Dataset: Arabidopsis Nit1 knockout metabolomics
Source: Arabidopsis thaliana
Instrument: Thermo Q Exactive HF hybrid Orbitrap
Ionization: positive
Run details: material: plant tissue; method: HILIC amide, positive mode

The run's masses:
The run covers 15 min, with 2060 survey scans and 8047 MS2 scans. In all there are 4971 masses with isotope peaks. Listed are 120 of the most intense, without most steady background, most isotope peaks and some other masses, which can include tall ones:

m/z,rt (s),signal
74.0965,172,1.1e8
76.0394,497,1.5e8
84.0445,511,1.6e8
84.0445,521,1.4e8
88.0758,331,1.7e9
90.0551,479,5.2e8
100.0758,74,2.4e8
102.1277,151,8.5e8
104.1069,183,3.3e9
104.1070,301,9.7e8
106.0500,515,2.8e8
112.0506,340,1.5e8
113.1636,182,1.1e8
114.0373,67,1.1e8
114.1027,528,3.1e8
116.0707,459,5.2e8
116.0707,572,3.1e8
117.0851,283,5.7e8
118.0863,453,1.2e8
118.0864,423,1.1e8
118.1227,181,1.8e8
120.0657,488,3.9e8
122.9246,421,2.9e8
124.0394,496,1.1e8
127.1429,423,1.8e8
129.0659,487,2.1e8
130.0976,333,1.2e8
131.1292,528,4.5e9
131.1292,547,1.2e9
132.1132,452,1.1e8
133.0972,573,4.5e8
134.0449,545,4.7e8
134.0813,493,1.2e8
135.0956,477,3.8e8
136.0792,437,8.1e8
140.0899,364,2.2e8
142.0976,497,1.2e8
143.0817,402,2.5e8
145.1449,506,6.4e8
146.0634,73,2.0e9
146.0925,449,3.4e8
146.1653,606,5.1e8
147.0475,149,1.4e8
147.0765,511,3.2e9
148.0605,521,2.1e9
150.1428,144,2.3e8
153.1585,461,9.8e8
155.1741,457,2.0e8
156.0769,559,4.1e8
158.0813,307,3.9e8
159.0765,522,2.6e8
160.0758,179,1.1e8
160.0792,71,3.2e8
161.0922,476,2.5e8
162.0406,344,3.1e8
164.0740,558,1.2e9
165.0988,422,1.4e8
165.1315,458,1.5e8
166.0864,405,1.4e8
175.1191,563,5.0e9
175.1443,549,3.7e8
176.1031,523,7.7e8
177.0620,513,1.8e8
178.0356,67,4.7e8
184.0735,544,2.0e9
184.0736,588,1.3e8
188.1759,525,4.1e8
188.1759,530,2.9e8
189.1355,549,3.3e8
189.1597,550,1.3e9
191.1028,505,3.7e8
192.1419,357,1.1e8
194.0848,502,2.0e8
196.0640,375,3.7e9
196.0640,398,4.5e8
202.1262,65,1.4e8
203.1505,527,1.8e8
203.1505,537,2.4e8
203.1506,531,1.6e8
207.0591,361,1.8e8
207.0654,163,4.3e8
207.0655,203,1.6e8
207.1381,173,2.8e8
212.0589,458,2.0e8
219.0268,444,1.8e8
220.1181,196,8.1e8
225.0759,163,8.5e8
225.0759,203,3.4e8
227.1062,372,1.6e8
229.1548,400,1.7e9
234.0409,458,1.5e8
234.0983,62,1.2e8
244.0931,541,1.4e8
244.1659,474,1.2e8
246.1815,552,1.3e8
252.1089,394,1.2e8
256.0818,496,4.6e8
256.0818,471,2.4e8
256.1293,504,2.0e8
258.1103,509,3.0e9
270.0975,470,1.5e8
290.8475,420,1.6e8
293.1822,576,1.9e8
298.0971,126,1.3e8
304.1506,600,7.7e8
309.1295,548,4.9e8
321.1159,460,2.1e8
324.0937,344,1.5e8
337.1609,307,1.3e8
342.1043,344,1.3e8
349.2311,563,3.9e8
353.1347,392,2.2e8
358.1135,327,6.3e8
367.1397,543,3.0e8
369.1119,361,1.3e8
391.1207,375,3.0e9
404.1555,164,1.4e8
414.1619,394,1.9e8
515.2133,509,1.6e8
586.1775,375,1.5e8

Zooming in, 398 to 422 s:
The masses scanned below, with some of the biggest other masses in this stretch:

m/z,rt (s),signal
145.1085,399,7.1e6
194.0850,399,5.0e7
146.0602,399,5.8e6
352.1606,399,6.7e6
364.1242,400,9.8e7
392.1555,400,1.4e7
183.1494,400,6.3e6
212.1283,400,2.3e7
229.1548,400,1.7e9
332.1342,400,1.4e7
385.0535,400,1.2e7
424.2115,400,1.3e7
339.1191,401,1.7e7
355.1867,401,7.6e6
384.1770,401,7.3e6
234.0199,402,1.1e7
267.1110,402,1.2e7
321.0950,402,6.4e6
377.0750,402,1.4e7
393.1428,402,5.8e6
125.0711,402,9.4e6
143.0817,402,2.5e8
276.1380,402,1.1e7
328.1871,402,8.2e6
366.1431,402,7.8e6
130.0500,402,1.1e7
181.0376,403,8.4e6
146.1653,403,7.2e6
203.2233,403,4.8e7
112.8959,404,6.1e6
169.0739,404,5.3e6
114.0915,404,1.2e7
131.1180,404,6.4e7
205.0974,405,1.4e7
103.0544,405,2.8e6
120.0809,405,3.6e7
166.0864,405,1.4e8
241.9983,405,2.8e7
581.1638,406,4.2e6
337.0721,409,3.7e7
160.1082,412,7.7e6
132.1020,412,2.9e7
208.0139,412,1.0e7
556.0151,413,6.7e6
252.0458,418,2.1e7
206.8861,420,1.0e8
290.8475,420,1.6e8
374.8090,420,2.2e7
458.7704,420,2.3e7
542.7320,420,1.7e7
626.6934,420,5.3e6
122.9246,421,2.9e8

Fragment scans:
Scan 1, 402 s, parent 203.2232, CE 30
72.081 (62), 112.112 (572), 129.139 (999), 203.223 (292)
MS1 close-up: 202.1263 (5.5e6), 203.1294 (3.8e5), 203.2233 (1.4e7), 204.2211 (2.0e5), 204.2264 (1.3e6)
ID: Ion C10H27N4+, likely [M+H]+ of C10H26N4; structure open. Estimated probability 0.99. Class: Organonitrogen compounds.
Assigned peaks:
  72.081: C4H10N+
  129.139: C7H17N2+ loss of C3H10N2
  203.223: precursor

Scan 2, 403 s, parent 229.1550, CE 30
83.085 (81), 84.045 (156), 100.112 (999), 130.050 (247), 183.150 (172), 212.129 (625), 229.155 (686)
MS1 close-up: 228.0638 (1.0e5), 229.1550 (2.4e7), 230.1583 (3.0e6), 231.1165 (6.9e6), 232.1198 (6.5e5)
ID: Composition C11H21N2O3+; not identified further. Estimated probability 1.00. Class: Carboxylic acids and derivatives.
Assigned peaks:
  83.085: C6H11+
  84.045: C4H6NO+
  100.112: C6H14N+
  130.050: C5H8NO3+ loss of C6H13N
  183.150: C10H19N2O+ loss of CH2O2
  212.129: C11H18NO3+ loss of NH3
  229.155: precursor

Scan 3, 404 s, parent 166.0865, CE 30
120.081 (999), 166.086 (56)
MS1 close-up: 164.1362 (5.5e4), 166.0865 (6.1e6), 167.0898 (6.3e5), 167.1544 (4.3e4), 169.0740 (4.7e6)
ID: Putatively Phenylalanine (C9H11NO2, [M+H]+): NC(Cc1ccccc1)C(=O)O. Compound class: Organic acids and derivatives / Carboxylic acids and derivatives.
Assigned peaks:
  120.081: C8H10N+ loss of CH2O2
  166.086: precursor

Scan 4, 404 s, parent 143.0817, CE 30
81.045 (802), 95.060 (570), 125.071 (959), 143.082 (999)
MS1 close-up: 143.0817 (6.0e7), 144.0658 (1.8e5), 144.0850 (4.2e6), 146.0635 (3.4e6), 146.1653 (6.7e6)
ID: Ion C6H11N2O2+, likely [M+H]+ of C6H10N2O2; structure open. Estimated probability 0.98.
Assigned peaks:
  81.045: C4H5N2+ loss of C2H6O2
  95.060: C5H7N2+ loss of CH4O2
  125.071: C6H9N2O+ loss of H2O
  143.082: precursor

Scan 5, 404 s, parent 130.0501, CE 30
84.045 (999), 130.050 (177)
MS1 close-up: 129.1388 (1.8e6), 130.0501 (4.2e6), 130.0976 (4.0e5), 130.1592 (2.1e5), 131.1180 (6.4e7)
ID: Composition C5H8NO3+; not identified further. Possibly formed in the source. Estimated probability 1.00.
Assigned peaks:
  84.045: C4H6NO+ loss of CH2O2
  130.050: precursor

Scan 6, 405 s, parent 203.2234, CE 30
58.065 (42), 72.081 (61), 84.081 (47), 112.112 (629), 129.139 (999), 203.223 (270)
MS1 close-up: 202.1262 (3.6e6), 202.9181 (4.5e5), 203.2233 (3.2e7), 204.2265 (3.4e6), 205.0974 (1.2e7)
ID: Ion C10H27N4+, likely [M+H]+ of C10H26N4; structure open. Estimated probability 0.99. Class: Organonitrogen compounds.
Assigned peaks:
  58.065: C3H8N+
  72.081: C4H10N+
  84.081: C5H10N+
  129.139: C7H17N2+ loss of C3H10N2
  203.223: precursor

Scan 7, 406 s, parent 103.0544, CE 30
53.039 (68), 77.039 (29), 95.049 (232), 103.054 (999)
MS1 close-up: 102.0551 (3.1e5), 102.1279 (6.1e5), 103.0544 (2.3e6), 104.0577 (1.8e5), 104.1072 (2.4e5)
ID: Composition C8H7+; not identified further. Possibly formed in the source.

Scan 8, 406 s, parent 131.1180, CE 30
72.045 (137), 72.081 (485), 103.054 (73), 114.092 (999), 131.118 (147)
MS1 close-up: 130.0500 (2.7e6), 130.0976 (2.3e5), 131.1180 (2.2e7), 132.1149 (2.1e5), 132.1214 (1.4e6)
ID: Best structure, with high confidence: N-acetylputrescine, CC(=O)NCCCCN (C6H14N2O, [M+H]+). Estimated probability 0.99. Class: Carboximidic acids and derivatives.
Assigned peaks:
  72.045: C3H6NO+ loss of C3H9N
  72.081: C4H10N+ from *CCCCN
  114.092: C6H12NO+ loss of NH3
  131.118: precursor
Ranked candidates for C6H14N2O [M+H]+:
  N-acetylputrescine, CC(=O)NCCCCN (0.99)
  other (0.01)

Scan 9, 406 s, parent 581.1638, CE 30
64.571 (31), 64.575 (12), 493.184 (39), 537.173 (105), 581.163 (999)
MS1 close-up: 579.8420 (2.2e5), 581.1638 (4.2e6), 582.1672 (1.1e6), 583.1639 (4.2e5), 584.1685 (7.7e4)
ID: Ion C25H34KO13+, likely [M+K]+ of C25H34O13; structure open. This ion alone may not settle the call. Estimated probability 0.92.
Assigned peaks:
  493.184: C23H34KO9+ loss of C2O4
  537.173: C24H34KO11+ loss of CO2
  581.163: precursor

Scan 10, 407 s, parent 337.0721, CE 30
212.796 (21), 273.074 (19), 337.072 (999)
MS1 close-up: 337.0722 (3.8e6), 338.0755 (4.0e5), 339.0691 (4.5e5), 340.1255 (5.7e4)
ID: Composition C11H22KO7S+; not identified further. This ion alone may not settle the call.

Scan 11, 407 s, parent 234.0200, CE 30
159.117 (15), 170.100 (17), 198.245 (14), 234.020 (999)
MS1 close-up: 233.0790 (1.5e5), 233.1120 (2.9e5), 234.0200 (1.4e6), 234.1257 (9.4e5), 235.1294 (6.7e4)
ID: Tentative composition C6H13KNO4S+. This ion alone may not settle the call.

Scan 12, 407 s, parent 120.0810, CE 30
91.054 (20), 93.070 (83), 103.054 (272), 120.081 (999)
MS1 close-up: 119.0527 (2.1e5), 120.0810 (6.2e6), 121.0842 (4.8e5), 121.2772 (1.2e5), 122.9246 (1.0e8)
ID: Comes out with scan 3, whose fragments include this mass, so it may be a piece broken off in the ion source. From this scan alone: Composition C8H10N+; not identified further. Possibly formed in the source. Estimated probability 1.00.
Assigned peaks:
  91.054: C7H7+ loss of CH3N
  93.070: C7H9+ loss of HCN
  103.054: C8H7+ loss of NH3
  120.081: precursor

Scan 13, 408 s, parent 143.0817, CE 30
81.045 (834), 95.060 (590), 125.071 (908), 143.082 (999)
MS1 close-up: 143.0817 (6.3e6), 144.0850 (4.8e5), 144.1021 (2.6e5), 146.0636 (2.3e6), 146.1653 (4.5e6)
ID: Ion C6H11N2O2+, likely [M+H]+ of C6H10N2O2; structure open. Estimated probability 0.98.
Assigned peaks:
  81.045: C4H5N2+ loss of C2H6O2
  95.060: C5H7N2+ loss of CH4O2
  125.071: C6H9N2O+ loss of H2O
  143.082: precursor

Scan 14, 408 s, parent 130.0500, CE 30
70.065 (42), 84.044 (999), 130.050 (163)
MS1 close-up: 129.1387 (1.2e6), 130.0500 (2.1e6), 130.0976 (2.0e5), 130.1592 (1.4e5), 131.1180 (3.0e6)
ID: Ion C5H8NO3+, likely [M+H]+ of C5H7NO3; structure open. Estimated probability 0.71.
Assigned peaks:
  84.044: C4H6NO+ loss of CH2O2
  130.050: precursor
Ranked candidates for C5H7NO3 [M+H]+:
  Pyroglutamic acid, O=C1CCC(C(=O)O)N1 (0.23)
  other (0.77)

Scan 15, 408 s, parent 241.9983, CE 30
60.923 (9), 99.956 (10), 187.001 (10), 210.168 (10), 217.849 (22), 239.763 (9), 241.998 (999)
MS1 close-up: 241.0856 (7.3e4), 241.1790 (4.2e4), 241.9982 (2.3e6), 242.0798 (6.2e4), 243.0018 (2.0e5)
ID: Likely inorganic or metal-containing ion. Estimated probability 0.65.

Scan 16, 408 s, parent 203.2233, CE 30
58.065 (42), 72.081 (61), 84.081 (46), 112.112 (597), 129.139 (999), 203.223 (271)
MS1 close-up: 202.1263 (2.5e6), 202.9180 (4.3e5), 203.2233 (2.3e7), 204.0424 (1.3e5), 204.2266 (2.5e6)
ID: Ion C10H27N4+, likely [M+H]+ of C10H26N4; structure open. Estimated probability 1.00. Class: Organonitrogen compounds.
Assigned peaks:
  58.065: C3H8N+
  72.081: C4H10N+
  84.081: C5H10N+
  129.139: C7H17N2+ loss of C3H10N2
  203.223: precursor

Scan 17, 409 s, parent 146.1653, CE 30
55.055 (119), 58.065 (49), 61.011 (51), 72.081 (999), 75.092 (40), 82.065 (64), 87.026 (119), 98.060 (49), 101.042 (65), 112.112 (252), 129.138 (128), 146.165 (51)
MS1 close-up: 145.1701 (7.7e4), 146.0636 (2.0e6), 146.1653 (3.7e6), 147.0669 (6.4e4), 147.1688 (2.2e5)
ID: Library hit: spermidine; C7H19N3; [M+H]+; NCCCCNCCCN. (Organonitrogen compounds).
Assigned peaks:
  55.055: C4H7+
  58.065: C3H8N+ loss of C4H12N2
  72.081: C4H10N+ from *CCCCN
  75.092: C3H11N2+ loss of C4H9N
  129.138: C7H17N2+ loss of NH3
  146.165: precursor

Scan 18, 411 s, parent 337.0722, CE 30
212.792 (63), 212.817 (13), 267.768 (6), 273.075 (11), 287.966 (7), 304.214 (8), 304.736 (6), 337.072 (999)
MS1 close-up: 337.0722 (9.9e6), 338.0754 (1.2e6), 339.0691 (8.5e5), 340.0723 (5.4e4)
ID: Composition C11H22KO7S+; not identified further. This ion alone may not settle the call.

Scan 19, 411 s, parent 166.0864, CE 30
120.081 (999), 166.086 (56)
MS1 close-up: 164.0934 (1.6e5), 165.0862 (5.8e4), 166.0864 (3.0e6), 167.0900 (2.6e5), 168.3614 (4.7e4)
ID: Ion C9H12NO2+, likely [M+H]+ of C9H11NO2; structure open. Estimated probability 1.00. Class: Carboxylic acids and derivatives.
Assigned peaks:
  120.081: C8H10N+ loss of CH2O2
  166.086: precursor
Ranked candidates:
  Cinnamic acid, O=C(O)C=Cc1ccccc1 as [M+NH4]+ (0.16)
  Phenylalanine, NC(Cc1ccccc1)C(=O)O as [M+H]+ (0.08)
  other (0.76)

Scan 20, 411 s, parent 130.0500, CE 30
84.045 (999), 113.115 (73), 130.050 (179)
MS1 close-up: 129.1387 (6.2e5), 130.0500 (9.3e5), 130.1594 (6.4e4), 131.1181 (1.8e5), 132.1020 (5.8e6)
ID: Composition C5H8NO3+; not identified further. Estimated probability 1.00.
Assigned peaks:
  84.045: C4H6NO+ loss of CH2O2
  130.050: precursor

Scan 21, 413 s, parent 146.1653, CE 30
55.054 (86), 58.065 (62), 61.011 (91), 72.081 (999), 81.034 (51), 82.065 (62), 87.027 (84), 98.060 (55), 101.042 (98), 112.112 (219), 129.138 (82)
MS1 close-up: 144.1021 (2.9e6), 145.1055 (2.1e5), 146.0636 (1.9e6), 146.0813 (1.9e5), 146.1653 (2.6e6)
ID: [M+H]+, C7H19N3, NCCCCNCCCN, spermidine [level 2]. Belongs to Organic nitrogen compounds > Organonitrogen compounds.
Assigned peaks:
  55.054: C4H7+
  58.065: C3H8N+ loss of C4H12N2
  72.081: C4H10N+ from *CCCCN
  129.138: C7H17N2+ loss of NH3

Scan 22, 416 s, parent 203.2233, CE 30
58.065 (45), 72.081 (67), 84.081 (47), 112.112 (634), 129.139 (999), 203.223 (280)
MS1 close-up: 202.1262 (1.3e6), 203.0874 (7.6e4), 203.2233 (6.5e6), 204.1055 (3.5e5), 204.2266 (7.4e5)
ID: Ion C10H27N4+, likely [M+H]+ of C10H26N4; structure open. Estimated probability 0.99. Class: Organonitrogen compounds.
Assigned peaks:
  58.065: C3H8N+
  72.081: C4H10N+
  84.081: C5H10N+
  129.139: C7H17N2+ loss of C3H10N2
  203.223: precursor

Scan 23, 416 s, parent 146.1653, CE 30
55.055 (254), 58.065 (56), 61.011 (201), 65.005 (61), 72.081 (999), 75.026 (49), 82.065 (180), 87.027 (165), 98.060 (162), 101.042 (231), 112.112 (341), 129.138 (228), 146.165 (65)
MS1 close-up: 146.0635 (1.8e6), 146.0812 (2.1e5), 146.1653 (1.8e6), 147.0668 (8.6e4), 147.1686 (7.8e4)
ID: Putatively spermidine (C7H19N3, [M+H]+): C(CCN)NCCCCN. (Organic nitrogen compounds / Organonitrogen compounds).
Assigned peaks:
  55.055: C4H7+
  58.065: C3H8N+ loss of C4H12N2
  72.081: C4H10N+ from *CCCCN
  129.138: C7H17N2+ loss of NH3
  146.165: precursor

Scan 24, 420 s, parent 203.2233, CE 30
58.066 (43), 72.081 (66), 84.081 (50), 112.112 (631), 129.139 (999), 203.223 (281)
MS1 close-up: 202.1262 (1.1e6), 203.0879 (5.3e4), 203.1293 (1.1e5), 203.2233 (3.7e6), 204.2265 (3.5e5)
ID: Ion C10H27N4+, likely [M+H]+ of C10H26N4; structure open. Estimated probability 0.99. Class: Organonitrogen compounds.
Assigned peaks:
  58.066: C3H8N+
  72.081: C4H10N+
  84.081: C5H10N+
  129.139: C7H17N2+ loss of C3H10N2
  203.223: precursor

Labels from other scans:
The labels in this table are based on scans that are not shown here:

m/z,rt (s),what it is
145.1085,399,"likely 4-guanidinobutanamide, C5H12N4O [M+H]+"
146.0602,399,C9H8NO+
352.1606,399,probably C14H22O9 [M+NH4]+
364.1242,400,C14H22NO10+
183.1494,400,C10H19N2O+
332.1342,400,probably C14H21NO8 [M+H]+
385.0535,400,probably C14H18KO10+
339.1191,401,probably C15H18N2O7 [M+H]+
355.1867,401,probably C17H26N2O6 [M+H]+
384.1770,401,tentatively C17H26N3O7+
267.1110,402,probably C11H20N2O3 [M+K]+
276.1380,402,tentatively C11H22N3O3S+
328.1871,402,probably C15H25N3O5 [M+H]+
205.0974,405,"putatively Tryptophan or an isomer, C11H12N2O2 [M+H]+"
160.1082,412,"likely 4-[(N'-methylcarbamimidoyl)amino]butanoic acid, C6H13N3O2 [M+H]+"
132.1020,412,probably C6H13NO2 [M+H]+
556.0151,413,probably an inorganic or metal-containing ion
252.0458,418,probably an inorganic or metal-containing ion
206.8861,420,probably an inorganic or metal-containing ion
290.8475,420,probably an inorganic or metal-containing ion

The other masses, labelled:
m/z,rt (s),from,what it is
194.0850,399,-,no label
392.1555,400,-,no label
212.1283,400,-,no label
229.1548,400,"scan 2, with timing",probably [M+H]+ of the molecule that gives 267.1110 (C11H20N2O3)
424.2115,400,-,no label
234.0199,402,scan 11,tentatively C6H13KNO4S+
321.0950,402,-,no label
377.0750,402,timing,probably [M+K]+ of the molecule that gives 339.1191 (C15H18N2O7)
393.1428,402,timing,probably [M+K]+ of the molecule that gives 355.1867 (C17H26N2O6)
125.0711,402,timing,probably [M+H-H2O]+ of the molecule that gives 143.0817 (C6H10N2O2)
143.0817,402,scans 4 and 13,probably C6H10N2O2 [M+H]+
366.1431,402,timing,probably [M+K]+ of the molecule that gives 328.1871 (C15H25N3O5)
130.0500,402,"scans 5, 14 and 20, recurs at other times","probably C5H7NO3 [M+H]+ (perhaps background, or a peak's tail)"
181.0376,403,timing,probably [M+K]+ of the molecule that gives 143.0817 (C6H10N2O2)
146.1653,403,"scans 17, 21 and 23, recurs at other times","putatively spermidine, C7H19N3 [M+H]+ (perhaps background, or a peak's tail)"
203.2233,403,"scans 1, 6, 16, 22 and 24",probably C10H26N4 [M+H]+
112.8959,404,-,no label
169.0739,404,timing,probably [M+K]+ of the molecule that gives 131.1180 (N-acetylputrescine)
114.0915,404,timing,probably [M+H-NH3]+ of the molecule that gives 131.1180 (N-acetylputrescine)
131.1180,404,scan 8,"N-acetylputrescine, C6H14N2O [M+H]+"
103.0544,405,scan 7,probably C8H7+
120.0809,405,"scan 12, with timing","C8H10N+, probably an in-source fragment of the molecule that gives 166.0864 (putatively Phenylalanine)"
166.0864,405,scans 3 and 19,"putatively Phenylalanine, C9H11NO2 [M+H]+"
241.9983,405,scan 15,probably an inorganic or metal-containing ion
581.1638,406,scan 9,probably C25H34O13 [M+K]+
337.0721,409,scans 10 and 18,probably C11H22KO7S+
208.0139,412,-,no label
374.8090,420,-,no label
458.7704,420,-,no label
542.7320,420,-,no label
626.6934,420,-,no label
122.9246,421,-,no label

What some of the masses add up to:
- At 401 s, 2 masses probably come from one molecule, C15H18N2O7: 339.1191 [M+H]+ and 377.0750 [M+K]+.
- At 401 s, 2 masses probably come from one molecule, C17H26N2O6: 355.1867 [M+H]+ and 393.1428 [M+K]+.
- At 402 s, 2 masses probably come from one molecule, C11H20N2O3: 267.1110 [M+K]+ and 229.1548 [M+H]+.
- At 402 s, 3 masses probably come from one molecule, C6H10N2O2: 143.0817 [M+H]+, 181.0376 [M+K]+ and 125.0711 [M+H-H2O]+.
- At 402 s, 2 masses probably come from one molecule, C15H25N3O5: 328.1871 [M+H]+ and 366.1431 [M+K]+.
- At 404 s, 3 masses probably come from one molecule, N-acetylputrescine (C6H14N2O): 131.1180 [M+H]+, 169.0739 [M+K]+ and 114.0915 [M+H-NH3]+.
- At 405 s, 2 masses probably come from one molecule, putatively Phenylalanine (C9H11NO2): 166.0864 [M+H]+ and 120.0809 fragment.